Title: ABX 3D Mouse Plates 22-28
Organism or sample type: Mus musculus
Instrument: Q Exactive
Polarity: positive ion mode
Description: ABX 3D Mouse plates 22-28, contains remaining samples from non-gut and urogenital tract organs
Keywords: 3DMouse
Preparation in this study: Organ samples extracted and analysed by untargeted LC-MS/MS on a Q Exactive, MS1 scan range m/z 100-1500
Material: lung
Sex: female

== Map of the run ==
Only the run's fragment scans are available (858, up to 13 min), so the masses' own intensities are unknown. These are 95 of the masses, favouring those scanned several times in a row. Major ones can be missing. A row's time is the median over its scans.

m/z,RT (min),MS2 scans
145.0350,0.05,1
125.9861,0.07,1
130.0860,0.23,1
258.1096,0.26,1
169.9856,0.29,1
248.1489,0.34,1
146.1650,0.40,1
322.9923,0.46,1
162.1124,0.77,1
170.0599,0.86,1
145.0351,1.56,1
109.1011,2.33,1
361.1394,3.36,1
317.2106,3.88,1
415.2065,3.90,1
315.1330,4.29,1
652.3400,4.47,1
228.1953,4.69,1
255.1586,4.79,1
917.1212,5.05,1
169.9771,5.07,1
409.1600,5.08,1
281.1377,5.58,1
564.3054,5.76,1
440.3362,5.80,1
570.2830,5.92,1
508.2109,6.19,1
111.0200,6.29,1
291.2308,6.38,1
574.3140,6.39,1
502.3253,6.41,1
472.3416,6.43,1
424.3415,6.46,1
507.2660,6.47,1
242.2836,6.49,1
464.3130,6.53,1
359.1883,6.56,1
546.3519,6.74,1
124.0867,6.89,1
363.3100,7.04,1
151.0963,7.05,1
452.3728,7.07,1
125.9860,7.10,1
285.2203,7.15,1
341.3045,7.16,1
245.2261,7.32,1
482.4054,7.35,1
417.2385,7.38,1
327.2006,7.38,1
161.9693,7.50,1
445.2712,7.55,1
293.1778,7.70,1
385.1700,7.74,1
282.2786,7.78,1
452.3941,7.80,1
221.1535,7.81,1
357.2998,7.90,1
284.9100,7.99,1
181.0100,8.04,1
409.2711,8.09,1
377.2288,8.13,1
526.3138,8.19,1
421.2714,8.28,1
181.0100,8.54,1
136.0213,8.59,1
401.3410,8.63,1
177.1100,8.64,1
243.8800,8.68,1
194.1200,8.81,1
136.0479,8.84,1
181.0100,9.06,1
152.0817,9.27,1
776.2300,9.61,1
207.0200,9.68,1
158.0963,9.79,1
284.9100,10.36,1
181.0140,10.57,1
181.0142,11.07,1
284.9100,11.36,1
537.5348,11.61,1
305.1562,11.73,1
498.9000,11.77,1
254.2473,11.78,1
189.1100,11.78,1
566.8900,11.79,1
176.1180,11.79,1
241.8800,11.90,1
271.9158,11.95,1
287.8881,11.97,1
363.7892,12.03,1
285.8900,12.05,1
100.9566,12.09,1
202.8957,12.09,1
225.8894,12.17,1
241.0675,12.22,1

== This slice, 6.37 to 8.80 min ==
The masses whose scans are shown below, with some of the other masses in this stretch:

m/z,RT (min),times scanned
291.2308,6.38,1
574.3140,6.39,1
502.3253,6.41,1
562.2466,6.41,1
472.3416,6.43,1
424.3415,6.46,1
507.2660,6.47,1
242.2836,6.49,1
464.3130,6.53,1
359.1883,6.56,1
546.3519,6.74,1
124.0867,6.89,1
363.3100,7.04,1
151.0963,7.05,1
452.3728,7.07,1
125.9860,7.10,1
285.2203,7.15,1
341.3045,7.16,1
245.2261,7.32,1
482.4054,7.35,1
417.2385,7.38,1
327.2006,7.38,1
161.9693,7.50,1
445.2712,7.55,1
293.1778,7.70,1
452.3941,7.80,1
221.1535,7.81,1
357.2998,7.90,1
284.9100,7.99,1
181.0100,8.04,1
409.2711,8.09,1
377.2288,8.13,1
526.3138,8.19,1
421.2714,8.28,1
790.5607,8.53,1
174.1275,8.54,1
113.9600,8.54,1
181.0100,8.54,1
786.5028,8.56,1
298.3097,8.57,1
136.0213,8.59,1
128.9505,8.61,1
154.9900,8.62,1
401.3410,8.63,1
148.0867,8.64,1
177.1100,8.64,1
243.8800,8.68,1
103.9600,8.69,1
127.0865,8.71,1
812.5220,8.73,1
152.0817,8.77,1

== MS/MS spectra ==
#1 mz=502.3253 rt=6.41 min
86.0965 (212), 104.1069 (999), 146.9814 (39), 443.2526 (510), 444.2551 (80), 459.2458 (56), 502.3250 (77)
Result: Ion C24H50NNaO6P+, likely [M+Na]+ of C24H50NO6P; structure open. Estimated probability 1.00. Class: Glycerophospholipids.
Peaks:
m/z 86.0965 C5H12N+
m/z 104.1069 C5H14NO+
m/z 443.2526 C21H41NaO6P+ (loss of C3H9N)
m/z 502.3250 C24H50NNaO6P+ (precursor)

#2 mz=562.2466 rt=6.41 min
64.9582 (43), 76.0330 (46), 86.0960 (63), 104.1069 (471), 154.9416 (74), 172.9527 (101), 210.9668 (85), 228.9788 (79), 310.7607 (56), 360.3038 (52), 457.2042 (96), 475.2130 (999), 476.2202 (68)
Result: Fragments with one fitting formula: 104.1069 C5H14NO+, 86.0960 C5H12N+.

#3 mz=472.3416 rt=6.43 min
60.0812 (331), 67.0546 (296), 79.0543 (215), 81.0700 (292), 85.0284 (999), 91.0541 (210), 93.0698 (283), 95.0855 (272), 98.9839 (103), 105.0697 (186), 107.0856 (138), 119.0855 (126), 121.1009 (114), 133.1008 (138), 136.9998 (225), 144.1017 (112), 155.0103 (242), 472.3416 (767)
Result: Tentative composition C29H46NO4+. Estimated probability 0.83.
Peaks:
m/z 60.0812 C3H10N+
m/z 67.0546 C5H7+
m/z 79.0543 C6H7+
m/z 81.0700 C6H9+
m/z 85.0284 C4H5O2+
m/z 91.0541 C7H7+
m/z 93.0698 C7H9+
m/z 95.0855 C7H11+
m/z 105.0697 C8H9+
m/z 107.0856 C8H11+
m/z 119.0855 C9H11+
m/z 121.1009 C9H13+
m/z 133.1008 C10H13+
m/z 144.1017 C7H14NO2+
m/z 472.3416 C29H46NO4+ (precursor)

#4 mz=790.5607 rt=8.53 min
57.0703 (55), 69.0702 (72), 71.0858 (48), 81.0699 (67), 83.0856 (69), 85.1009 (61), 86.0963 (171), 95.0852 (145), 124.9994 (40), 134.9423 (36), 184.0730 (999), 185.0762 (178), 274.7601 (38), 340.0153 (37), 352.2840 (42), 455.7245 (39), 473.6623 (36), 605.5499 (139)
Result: Ion C42H81NO10P+, likely [M+H]+ of C42H80NO10P; structure open. Estimated probability 0.88.
Peaks:
m/z 57.0703 C4H9+
m/z 69.0702 C5H9+
m/z 71.0858 C5H11+
m/z 81.0699 C6H9+
m/z 83.0856 C6H11+
m/z 85.1009 C6H13+
m/z 86.0963 C5H12N+
m/z 95.0852 C7H11+
m/z 184.0730 C5H15NO4P+
m/z 352.2840 C21H38NO3+
m/z 605.5499 C39H73O4+

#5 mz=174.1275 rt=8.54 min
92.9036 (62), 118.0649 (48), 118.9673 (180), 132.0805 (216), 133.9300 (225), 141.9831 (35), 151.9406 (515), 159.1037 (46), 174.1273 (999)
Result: Composition C12H16N+; not identified further. This scan alone may not settle the call.

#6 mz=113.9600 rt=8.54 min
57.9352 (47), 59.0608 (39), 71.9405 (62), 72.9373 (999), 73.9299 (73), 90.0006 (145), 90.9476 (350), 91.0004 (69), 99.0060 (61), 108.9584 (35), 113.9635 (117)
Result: Reads as inorganic or metal-containing ion. Estimated probability 0.80.

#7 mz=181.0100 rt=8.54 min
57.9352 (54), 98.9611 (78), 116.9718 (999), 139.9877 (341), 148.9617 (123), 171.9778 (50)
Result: Reads as inorganic or metal-containing ion. Estimated probability 0.80.

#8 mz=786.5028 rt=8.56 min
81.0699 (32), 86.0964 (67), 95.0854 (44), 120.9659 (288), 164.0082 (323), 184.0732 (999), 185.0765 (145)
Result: Tentative composition C43H74NNaO8P+. Estimated probability 0.77. Class: Glycerophospholipids.
Peaks:
m/z 86.0964 C5H12N+
m/z 95.0854 C7H11+
m/z 164.0082 C2H8NNaO4P+

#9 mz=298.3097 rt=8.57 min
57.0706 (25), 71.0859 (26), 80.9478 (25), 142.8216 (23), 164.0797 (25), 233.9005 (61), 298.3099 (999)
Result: Composition C19H40NO+; not identified further.

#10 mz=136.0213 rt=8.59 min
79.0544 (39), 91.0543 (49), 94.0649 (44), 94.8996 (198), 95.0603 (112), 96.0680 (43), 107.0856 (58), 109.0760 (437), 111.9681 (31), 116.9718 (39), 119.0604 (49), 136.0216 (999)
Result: Not annotated.

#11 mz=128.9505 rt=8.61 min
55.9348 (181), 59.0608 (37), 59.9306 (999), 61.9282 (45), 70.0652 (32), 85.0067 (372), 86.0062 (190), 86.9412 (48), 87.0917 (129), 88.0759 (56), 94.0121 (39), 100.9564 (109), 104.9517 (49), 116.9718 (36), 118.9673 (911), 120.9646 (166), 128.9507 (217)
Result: Reads as inorganic or metal-containing ion. Estimated probability 0.80.

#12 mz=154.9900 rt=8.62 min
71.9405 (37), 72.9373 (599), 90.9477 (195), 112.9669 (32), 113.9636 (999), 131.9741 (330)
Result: Reads as inorganic or metal-containing ion. Estimated probability 0.80.

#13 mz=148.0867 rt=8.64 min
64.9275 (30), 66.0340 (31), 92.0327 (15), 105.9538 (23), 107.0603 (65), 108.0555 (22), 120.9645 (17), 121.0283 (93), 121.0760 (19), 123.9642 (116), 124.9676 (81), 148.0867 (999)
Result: Tentative composition C8H10N3+.

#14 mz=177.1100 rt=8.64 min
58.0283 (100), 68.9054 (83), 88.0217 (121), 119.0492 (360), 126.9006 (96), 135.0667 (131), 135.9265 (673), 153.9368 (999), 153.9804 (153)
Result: Not annotated.

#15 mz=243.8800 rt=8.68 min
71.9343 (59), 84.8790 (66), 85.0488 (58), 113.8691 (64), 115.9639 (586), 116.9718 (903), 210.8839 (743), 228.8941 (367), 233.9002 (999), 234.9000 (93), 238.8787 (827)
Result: Reads as inorganic or metal-containing ion. Estimated probability 0.80.

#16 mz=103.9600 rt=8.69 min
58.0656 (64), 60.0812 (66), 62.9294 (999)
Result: Reads as inorganic or metal-containing ion. This scan alone may not settle the call. Estimated probability 0.78.

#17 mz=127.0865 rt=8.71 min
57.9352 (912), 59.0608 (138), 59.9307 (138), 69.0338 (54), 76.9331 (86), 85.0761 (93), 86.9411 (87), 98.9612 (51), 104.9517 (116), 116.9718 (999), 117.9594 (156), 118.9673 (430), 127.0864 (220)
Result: Ion C6H11N2O+, likely [M+H]+ of C6H10N2O; structure open. Some main peaks are unassigned, so the spectrum may be mixed.

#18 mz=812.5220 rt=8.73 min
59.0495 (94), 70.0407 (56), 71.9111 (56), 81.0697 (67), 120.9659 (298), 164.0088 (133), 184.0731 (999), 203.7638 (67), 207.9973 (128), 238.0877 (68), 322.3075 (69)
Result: Tentative composition C45H76NNaO8P+. Another ion of the same compound would help confirm this. Estimated probability 0.76.
Peaks:
m/z 59.0495 C3H7O+
m/z 81.0697 C6H9+
m/z 164.0088 C2H8NNaO4P+
m/z 207.9973 C3H8NNaO6P+
m/z 322.3075 C19H41NNaO+

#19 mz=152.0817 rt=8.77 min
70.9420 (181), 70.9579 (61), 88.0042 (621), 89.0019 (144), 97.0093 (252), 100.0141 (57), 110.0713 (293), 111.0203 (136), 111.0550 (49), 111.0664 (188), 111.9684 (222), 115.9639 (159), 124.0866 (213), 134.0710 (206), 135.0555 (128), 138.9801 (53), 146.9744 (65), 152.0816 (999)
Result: Tentative composition C7H10N3O+.

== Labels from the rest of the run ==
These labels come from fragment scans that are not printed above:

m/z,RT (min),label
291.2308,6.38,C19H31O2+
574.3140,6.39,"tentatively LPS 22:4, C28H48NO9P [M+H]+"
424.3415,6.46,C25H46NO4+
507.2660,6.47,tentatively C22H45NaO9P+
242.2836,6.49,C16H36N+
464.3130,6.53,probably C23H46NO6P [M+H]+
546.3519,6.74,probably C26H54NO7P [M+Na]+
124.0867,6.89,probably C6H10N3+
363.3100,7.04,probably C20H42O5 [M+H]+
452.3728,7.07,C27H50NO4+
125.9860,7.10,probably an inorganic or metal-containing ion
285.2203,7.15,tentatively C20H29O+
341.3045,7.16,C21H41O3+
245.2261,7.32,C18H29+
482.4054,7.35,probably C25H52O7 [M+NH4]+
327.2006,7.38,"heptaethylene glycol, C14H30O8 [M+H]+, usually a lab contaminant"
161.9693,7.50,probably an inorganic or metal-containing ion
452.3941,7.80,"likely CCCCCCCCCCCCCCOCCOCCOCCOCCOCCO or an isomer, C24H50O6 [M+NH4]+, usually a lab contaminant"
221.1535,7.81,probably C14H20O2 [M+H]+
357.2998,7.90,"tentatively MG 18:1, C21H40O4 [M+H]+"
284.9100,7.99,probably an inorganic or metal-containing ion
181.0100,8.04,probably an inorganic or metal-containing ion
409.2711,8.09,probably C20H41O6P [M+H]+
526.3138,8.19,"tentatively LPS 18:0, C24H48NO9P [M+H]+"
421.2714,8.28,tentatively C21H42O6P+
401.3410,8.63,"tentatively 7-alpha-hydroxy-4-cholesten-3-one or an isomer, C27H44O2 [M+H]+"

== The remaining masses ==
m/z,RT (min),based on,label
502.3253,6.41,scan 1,probably C24H50NO6P [M+Na]+
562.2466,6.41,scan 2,unknown
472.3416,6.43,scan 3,tentatively C29H46NO4+
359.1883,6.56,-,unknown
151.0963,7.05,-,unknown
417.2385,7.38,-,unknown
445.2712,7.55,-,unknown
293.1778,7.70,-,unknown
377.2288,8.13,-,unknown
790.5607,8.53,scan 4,probably C42H80NO10P [M+H]+
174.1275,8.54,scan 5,probably C12H16N+
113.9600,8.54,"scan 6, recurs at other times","probably an inorganic or metal-containing ion (perhaps background, or a peak's tail)"
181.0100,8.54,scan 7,probably an inorganic or metal-containing ion
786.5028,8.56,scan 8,tentatively C43H74NNaO8P+
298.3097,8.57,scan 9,probably C19H40NO+
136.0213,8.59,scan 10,unknown
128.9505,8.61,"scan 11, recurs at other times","probably an inorganic or metal-containing ion (perhaps background, or a peak's tail)"
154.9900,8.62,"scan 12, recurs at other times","probably an inorganic or metal-containing ion (perhaps background, or a peak's tail)"
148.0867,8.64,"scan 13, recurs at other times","tentatively C8H10N3+ (perhaps background, or a peak's tail)"
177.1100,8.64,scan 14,unknown
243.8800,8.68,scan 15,probably an inorganic or metal-containing ion
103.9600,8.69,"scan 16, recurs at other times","probably an inorganic or metal-containing ion (perhaps background, or a peak's tail)"
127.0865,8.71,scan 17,probably C6H10N2O [M+H]+ (the spectrum may be mixed)
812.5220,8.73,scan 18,tentatively C45H76NNaO8P+
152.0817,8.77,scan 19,tentatively C7H10N3O+